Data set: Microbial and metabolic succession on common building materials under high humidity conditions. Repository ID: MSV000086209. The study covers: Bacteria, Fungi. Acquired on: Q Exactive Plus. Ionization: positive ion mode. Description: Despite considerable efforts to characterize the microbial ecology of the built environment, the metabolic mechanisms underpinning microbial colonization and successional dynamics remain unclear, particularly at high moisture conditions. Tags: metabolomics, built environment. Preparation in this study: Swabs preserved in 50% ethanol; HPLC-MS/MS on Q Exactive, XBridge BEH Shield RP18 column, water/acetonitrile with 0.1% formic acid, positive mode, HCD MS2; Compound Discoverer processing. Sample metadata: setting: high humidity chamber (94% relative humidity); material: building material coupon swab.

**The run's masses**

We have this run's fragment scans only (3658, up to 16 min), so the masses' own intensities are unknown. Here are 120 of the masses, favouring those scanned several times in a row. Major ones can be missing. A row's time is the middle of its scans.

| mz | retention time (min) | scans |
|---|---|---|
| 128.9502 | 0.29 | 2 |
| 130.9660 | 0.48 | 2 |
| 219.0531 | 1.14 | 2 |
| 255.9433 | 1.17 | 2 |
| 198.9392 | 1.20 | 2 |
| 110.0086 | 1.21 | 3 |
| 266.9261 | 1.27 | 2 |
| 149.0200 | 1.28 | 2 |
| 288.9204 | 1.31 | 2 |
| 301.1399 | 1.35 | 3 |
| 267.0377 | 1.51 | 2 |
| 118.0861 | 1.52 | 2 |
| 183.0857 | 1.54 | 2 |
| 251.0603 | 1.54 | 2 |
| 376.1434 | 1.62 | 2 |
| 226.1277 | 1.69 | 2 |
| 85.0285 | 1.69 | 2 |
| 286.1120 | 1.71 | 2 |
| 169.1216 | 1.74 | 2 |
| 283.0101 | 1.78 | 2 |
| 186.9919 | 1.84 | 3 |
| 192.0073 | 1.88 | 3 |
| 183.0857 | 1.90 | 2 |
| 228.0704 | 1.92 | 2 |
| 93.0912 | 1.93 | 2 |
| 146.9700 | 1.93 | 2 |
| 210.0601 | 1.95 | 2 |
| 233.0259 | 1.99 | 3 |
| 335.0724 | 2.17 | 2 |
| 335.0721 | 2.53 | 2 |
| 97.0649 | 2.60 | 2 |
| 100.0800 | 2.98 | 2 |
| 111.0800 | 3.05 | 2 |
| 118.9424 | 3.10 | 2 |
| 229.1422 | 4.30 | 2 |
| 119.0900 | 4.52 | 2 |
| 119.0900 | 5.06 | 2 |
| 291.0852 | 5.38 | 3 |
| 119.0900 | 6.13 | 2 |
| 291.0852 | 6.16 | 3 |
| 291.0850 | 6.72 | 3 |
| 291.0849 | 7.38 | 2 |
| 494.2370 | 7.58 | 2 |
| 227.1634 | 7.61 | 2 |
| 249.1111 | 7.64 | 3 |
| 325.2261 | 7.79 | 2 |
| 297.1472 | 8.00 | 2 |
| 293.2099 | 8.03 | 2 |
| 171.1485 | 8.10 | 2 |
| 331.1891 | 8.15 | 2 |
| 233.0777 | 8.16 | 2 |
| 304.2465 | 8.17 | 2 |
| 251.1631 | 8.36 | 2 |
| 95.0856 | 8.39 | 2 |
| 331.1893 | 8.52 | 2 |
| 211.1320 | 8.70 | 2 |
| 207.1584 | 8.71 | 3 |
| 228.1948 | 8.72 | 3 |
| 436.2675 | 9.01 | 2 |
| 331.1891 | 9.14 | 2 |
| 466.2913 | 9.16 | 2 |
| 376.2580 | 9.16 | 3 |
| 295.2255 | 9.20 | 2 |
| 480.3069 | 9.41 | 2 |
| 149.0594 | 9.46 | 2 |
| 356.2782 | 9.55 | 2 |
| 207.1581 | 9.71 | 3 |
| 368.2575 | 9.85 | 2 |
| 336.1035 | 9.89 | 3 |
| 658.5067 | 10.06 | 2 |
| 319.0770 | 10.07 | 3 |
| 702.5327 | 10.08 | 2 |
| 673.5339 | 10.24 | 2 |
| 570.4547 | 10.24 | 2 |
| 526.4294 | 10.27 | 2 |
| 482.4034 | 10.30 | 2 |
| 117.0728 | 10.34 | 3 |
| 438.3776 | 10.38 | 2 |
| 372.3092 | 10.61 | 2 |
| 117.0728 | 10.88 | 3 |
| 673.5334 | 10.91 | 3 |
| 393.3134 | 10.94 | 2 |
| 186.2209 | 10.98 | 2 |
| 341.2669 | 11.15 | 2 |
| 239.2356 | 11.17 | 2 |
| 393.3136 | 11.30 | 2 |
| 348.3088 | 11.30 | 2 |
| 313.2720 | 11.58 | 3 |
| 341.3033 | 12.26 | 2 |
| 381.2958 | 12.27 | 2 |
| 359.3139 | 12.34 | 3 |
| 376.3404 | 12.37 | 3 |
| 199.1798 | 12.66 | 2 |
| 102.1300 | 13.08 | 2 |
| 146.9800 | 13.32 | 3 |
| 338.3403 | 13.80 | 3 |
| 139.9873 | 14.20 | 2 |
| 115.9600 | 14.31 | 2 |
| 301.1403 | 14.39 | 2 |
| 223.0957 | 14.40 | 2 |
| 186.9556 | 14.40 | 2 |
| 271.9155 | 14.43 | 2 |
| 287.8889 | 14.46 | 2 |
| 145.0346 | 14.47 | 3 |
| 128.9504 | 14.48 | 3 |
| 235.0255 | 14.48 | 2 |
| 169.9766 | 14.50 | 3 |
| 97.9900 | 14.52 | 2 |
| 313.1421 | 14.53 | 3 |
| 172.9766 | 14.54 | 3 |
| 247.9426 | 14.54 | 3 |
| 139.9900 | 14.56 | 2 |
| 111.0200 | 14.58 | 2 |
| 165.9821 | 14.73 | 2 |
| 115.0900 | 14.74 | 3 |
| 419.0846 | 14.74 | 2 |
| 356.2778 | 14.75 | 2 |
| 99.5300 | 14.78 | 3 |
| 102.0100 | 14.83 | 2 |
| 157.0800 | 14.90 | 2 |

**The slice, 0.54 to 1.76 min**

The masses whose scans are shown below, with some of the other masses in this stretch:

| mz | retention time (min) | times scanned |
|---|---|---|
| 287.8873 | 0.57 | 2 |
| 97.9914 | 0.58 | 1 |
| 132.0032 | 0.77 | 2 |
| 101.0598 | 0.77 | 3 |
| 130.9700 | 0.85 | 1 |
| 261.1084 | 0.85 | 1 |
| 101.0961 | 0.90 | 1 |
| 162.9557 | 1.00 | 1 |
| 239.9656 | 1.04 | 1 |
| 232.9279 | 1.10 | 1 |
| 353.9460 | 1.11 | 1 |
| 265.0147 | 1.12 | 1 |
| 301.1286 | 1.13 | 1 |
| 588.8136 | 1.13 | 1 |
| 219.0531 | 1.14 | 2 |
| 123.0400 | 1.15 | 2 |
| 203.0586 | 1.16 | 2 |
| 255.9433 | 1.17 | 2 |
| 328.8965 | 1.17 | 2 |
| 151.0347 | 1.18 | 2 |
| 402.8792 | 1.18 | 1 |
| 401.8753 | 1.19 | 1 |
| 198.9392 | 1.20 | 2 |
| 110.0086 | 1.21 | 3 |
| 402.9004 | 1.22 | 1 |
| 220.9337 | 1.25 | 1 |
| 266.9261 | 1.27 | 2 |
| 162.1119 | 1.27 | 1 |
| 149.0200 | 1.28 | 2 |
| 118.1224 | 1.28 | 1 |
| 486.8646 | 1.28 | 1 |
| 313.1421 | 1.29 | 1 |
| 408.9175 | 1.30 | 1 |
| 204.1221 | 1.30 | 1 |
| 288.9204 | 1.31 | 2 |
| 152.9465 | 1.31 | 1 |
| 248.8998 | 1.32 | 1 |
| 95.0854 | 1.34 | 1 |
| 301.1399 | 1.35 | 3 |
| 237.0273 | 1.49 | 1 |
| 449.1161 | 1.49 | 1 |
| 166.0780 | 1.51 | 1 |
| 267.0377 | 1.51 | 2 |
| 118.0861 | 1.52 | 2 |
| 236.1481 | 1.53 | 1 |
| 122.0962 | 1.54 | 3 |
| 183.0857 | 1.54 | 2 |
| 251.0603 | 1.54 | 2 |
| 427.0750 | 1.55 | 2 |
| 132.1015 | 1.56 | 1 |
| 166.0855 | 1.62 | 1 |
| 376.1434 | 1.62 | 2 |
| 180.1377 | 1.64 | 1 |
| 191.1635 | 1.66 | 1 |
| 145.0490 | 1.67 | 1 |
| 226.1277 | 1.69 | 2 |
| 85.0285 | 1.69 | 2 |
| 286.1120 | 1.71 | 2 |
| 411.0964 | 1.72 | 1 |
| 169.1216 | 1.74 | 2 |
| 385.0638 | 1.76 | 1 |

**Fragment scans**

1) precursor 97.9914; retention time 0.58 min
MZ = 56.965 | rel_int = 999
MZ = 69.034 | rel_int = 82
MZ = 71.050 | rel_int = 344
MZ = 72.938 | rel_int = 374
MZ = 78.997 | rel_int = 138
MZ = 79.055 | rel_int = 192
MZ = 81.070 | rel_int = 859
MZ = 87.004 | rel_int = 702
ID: No confident formula. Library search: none.

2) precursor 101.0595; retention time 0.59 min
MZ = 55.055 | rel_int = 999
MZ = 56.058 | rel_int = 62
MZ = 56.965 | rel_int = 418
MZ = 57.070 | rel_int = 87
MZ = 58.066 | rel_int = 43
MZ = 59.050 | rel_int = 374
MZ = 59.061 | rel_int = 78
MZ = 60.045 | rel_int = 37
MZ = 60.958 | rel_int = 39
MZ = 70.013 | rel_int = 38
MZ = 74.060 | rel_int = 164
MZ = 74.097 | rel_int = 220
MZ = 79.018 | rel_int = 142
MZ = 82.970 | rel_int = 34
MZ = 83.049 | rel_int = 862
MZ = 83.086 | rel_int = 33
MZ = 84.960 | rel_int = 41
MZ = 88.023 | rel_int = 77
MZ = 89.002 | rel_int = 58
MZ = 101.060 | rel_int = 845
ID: Ion C5H9O2+, likely [M+H]+ of C5H8O2; structure open. A better scan would help confirm this. Estimated probability 0.89.
Fragment ions:
- 55.055 C4H7+ (loss of CH2O2)
- 57.070 C4H9+ (loss of CO2)
- 59.050 C3H7O+ (loss of C2H2O)
- 83.049 C5H7O+ (loss of H2O)
- 101.060 precursor
Candidates for C5H8O2 [M+H]+, with the chance of each:
- Acetylacetone, CC(=O)CC(C)=O (31%)
- Gamma-Valerolactone, CC1CCC(=O)O1 (4%)
- 3,3-Dimethylacrylic acid, CC(C)=CC(=O)O (3%)
- Glutaraldehyde, O=CCCCC=O (3%)
- Tiglic acid, CC=C(C)C(=O)O (3%)
- other (56%)

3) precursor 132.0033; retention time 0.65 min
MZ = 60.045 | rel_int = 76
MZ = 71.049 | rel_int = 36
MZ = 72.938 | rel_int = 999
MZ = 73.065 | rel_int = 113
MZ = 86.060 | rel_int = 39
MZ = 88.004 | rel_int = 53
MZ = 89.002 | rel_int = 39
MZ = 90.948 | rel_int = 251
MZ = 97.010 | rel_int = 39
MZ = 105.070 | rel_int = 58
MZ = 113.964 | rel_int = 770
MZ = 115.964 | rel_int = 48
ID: No confident formula. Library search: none.

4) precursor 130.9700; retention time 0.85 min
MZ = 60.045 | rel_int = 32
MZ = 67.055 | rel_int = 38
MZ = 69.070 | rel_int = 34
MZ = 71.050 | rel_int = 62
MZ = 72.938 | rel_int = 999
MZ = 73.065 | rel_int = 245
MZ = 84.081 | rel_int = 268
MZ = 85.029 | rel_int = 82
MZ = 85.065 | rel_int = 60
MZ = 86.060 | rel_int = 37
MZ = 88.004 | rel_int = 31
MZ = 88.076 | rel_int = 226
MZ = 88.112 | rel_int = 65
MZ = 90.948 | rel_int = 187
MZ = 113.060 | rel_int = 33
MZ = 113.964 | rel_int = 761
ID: No confident formula. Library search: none.

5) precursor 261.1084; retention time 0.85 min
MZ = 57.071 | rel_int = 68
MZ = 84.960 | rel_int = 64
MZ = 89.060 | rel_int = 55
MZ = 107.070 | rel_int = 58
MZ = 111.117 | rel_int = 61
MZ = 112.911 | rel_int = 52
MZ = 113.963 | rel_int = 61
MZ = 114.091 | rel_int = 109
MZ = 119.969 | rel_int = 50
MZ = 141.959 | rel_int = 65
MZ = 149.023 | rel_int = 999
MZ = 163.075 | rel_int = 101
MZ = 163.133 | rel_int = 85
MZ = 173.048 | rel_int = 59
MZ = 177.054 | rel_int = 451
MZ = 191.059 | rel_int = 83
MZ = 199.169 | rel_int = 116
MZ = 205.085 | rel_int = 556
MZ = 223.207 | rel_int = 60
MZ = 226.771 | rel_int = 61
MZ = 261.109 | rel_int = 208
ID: Tentative composition C10H22KO5+. This ion alone may not settle the call. Much of the strong signal is not assigned to this ion.

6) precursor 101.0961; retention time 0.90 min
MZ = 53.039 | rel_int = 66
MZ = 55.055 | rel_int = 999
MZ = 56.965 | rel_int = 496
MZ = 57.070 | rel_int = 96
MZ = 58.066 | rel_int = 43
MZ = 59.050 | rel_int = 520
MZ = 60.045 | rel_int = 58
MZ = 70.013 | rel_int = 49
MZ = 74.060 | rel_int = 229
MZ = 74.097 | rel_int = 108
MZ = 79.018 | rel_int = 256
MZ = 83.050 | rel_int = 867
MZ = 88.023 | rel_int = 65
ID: Tentative composition C6H13O+. A better scan would help confirm this.

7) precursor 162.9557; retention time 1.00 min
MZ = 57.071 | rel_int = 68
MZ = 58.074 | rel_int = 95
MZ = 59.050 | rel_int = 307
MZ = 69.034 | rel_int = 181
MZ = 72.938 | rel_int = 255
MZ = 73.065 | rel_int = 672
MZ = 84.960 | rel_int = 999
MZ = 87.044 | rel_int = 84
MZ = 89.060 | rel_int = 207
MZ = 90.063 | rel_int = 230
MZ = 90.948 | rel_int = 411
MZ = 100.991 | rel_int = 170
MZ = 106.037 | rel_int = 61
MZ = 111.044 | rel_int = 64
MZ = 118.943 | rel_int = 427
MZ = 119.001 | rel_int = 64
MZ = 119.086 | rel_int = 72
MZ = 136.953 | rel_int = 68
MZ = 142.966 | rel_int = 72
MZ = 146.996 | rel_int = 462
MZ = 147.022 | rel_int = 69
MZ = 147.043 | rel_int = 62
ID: No confident formula. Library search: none.

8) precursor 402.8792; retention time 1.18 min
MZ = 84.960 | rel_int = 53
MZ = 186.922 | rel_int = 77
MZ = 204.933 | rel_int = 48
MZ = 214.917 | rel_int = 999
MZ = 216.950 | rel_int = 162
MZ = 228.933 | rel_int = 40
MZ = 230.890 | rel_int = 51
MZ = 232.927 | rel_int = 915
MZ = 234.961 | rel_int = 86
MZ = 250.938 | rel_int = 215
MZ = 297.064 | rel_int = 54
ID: Reads as inorganic or metal-containing ion. Estimated probability 0.80.

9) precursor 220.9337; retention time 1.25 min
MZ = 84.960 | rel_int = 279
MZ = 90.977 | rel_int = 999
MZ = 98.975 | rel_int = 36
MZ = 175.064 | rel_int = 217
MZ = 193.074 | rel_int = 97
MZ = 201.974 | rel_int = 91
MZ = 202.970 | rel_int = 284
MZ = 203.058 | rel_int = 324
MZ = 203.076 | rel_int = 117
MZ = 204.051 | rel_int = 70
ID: Reads as inorganic or metal-containing ion. A better scan would help confirm this. Estimated probability 0.78.

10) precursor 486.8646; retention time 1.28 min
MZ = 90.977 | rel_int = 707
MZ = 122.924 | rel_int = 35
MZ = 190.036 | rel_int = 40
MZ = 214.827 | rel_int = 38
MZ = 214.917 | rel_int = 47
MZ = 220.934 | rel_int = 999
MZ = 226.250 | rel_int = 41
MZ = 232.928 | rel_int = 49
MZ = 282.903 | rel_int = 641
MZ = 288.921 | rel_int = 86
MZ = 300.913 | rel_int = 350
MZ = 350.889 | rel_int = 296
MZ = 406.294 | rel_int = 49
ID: Reads as inorganic or metal-containing ion. Estimated probability 0.80.

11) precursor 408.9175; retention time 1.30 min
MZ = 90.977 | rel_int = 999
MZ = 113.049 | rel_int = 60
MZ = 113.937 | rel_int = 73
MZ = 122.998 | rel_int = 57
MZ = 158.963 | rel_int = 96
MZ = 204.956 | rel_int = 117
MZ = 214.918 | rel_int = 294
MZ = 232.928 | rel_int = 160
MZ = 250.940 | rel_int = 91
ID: Reads as inorganic or metal-containing ion. Estimated probability 0.80.

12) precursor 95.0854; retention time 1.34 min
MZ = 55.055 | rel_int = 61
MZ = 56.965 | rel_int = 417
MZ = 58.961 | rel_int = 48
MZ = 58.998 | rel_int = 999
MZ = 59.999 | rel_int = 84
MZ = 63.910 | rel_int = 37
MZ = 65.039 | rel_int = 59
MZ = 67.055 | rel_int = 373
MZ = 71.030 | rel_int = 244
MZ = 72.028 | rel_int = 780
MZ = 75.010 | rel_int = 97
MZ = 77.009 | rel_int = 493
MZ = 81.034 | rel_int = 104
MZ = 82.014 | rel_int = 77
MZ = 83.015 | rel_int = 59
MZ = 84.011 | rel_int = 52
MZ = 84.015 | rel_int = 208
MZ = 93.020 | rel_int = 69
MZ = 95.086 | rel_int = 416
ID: Tentative composition C7H11+. The call may need more than this one scan. Much of the strong signal is not assigned to this ion.

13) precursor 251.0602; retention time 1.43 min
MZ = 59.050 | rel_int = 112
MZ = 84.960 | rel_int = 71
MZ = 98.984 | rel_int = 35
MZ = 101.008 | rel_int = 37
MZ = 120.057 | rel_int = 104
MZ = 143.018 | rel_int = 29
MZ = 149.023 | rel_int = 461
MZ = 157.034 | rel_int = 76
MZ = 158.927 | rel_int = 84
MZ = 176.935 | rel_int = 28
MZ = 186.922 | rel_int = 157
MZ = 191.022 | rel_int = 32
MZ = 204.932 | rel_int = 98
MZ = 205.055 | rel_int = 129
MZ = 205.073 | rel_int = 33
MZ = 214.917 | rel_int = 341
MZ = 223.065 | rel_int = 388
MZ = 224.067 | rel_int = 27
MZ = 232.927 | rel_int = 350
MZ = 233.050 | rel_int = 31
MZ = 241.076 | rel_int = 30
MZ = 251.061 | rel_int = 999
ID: Mass differences fit CO to 223.065, CH2O2 to 205.055. Fragments with one fitting formula: 59.050 C3H7O+. No confident formula. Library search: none.

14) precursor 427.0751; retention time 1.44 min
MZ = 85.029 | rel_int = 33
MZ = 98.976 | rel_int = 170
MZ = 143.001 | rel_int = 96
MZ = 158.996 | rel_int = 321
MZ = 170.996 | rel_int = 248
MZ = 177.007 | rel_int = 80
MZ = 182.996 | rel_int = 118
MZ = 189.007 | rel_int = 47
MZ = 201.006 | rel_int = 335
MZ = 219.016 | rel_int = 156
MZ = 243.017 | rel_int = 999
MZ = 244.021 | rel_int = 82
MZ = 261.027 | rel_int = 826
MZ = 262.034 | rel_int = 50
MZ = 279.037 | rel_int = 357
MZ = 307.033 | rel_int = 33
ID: Reads as metal adduct ion. Estimated probability 0.58.

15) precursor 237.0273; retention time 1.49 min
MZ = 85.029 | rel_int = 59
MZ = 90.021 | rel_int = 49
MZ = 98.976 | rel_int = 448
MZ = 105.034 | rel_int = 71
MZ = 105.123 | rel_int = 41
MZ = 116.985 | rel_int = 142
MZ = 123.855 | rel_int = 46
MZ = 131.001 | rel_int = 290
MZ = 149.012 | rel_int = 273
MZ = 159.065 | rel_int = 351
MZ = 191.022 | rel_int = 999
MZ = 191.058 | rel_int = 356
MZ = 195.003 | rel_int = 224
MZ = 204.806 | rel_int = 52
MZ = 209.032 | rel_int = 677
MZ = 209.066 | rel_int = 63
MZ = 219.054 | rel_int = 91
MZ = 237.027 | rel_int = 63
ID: Reads as calcium adduct ion (CaC7H12NO4Na+). Estimated probability 0.65.

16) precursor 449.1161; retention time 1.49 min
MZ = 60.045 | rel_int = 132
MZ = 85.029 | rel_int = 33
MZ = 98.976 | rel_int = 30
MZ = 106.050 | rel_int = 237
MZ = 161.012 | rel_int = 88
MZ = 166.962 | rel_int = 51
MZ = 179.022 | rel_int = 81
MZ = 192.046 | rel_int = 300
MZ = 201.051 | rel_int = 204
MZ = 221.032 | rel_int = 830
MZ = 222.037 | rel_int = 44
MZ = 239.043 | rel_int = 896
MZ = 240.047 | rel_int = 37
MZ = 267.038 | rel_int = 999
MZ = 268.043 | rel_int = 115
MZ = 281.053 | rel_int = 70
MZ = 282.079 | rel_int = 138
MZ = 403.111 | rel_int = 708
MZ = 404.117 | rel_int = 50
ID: Mass differences fit CH2O2 to 403.111. Fragments with one fitting formula: 106.050 C3H8NO3+, 60.045 C2H6NO+. No confident formula. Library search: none.

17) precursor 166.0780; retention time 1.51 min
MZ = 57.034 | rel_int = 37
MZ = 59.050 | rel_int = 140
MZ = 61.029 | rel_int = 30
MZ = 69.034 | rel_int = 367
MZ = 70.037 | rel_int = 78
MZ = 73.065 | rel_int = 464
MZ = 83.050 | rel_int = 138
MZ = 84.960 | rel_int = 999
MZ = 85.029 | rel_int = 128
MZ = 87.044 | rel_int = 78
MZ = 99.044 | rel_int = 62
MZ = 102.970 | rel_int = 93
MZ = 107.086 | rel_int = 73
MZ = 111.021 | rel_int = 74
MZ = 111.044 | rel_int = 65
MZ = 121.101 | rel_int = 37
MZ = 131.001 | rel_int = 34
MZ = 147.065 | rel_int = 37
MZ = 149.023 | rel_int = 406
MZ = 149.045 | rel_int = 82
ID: Tentative composition C6H13O5+. The selected precursor is its M+1 isotope peak.

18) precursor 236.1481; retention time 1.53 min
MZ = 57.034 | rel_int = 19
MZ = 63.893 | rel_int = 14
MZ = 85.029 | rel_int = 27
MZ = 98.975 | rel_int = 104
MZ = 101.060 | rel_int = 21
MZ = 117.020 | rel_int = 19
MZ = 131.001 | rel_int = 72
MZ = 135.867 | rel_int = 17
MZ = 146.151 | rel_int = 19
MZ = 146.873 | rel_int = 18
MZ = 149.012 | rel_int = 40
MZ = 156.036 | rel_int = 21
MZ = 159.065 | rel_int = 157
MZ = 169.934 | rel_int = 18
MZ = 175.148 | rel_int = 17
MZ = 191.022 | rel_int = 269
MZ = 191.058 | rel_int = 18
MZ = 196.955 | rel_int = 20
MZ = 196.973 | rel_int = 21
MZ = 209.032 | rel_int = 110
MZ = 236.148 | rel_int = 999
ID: Tentative composition C10H22NO5+. A better scan would help confirm this.

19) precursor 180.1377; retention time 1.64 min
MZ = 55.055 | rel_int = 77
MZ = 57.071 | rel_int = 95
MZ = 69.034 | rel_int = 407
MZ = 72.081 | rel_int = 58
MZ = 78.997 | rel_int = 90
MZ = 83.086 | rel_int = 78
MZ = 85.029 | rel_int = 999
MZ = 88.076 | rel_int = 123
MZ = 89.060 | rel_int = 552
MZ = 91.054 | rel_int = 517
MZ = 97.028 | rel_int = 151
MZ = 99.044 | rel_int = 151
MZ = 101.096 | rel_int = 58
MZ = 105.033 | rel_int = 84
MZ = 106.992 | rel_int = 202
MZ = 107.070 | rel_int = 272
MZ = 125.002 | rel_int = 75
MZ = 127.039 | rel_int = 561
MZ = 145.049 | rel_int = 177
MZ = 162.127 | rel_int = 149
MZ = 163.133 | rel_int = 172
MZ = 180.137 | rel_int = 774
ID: Mass differences fit H2O to 162.127. Fragments with one fitting formula: 162.127 C11H16N+, 91.054 C7H7+, 88.076 C4H10NO+, 83.086 C6H11+, 72.081 C4H10N+, 69.034 C4H5O+, 57.071 C4H9+, 55.055 C4H7+. No confident formula. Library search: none.

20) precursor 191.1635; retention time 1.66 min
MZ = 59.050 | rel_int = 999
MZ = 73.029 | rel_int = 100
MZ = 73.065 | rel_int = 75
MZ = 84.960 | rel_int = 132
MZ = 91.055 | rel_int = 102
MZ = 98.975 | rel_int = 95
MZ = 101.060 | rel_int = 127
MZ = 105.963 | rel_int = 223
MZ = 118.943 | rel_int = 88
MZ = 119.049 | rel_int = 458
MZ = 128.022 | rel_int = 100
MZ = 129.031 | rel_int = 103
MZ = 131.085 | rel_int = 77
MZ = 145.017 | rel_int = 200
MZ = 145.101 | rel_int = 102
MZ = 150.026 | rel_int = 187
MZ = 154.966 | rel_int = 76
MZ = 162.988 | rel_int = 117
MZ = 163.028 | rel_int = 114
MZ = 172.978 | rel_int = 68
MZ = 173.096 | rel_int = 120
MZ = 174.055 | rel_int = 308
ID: Ion C10H23O3+, likely [M+H]+ of C10H22O3; structure open. Much of the strong signal is not assigned to this ion.

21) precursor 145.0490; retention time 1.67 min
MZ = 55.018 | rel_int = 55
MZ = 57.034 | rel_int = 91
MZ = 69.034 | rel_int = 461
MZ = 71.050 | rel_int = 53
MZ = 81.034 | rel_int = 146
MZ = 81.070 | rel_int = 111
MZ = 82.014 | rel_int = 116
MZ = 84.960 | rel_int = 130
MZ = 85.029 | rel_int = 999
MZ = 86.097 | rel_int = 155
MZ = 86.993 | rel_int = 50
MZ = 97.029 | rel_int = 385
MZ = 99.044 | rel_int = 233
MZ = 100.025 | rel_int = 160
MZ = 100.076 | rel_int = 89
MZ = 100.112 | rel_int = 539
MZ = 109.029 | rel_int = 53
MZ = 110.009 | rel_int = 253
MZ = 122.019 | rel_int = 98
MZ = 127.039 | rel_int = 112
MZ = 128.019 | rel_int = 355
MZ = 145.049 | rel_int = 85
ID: Mass differences fit H2O to 127.039, CH2O2 to 99.044, C2H4O2 to 85.029, CH2O2 + H2O to 81.034. Fragments with one fitting formula: 85.029 C4H5O2+, 81.034 C5H5O+, 71.050 C4H7O+, 69.034 C4H5O+, 57.034 C3H5O+, 55.018 C3H3O+. No confident formula. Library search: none.

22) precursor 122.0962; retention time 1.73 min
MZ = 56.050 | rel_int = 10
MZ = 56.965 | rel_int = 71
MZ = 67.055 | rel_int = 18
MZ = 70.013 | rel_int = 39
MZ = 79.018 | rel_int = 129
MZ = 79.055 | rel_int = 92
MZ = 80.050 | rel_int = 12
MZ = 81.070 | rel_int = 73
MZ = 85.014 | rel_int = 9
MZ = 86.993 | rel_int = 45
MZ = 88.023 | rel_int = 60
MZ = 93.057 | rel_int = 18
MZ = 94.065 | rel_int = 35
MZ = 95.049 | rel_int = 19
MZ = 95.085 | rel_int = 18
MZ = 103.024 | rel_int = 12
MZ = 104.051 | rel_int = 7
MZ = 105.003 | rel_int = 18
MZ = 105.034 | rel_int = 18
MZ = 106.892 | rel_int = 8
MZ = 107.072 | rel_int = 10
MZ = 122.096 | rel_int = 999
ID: Composition C8H12N+; not identified further. A better scan would help confirm this.

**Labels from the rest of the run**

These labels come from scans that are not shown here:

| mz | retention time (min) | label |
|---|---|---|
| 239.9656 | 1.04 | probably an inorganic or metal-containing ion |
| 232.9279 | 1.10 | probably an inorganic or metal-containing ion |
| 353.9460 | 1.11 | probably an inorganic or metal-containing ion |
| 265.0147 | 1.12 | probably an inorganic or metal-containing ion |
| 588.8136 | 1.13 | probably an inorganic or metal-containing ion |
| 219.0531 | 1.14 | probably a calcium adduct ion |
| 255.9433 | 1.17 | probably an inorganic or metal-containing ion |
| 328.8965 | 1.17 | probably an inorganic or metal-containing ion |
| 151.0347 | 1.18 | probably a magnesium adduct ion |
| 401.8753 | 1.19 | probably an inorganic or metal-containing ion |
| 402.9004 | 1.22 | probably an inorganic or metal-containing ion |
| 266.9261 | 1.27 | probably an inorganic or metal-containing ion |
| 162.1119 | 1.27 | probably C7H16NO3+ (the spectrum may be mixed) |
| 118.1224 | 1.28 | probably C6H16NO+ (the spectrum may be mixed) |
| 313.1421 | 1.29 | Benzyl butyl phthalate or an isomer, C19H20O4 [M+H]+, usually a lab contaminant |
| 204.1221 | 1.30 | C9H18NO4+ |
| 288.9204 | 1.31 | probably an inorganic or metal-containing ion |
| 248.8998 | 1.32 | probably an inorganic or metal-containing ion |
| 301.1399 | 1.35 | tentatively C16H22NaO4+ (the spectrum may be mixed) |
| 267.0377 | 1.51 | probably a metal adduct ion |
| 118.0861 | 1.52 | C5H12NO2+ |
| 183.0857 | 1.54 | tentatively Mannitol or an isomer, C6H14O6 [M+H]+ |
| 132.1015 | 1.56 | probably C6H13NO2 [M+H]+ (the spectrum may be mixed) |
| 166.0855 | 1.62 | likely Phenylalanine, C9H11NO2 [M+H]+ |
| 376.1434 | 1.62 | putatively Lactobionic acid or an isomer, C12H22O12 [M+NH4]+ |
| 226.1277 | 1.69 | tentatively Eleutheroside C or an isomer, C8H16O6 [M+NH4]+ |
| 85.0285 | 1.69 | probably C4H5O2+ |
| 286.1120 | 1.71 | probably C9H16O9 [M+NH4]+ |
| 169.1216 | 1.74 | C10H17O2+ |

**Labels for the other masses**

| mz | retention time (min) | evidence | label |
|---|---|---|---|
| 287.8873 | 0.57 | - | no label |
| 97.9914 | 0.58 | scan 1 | no label |
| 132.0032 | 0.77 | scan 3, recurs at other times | no label (perhaps background, or a peak's tail) |
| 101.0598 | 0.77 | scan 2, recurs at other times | probably C5H8O2 [M+H]+ (perhaps background, or a peak's tail) |
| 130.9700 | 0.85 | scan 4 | no label |
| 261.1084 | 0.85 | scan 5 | tentatively C10H22KO5+ (the spectrum may be mixed) |
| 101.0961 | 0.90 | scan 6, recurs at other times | tentatively C6H13O+ (perhaps background, or a peak's tail) |
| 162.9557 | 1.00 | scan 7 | no label |
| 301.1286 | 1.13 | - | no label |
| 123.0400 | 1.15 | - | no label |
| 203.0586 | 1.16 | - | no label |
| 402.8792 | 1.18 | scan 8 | probably an inorganic or metal-containing ion |
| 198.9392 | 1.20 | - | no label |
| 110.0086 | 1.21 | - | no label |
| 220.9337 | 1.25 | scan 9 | probably an inorganic or metal-containing ion |
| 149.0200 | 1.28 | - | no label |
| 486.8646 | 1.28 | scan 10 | probably an inorganic or metal-containing ion |
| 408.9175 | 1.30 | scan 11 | probably an inorganic or metal-containing ion |
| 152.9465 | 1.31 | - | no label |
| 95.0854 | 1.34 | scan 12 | tentatively C7H11+ (the spectrum may be mixed) |
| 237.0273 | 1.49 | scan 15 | probably a calcium adduct ion |
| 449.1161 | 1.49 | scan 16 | no label |
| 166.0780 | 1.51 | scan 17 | perhaps an isotope peak of C6H13O5+ |
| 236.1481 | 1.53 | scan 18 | tentatively C10H22NO5+ |
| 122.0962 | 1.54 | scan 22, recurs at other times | probably C8H12N+ (perhaps background, or a peak's tail) |
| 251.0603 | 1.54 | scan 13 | no label |
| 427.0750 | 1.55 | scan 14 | probably a metal adduct ion |
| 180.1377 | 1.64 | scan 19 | no label |
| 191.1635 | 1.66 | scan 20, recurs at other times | probably C10H22O3 [M+H]+ (the spectrum may be mixed) (perhaps background, or a peak's tail) |
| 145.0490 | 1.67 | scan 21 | no label |
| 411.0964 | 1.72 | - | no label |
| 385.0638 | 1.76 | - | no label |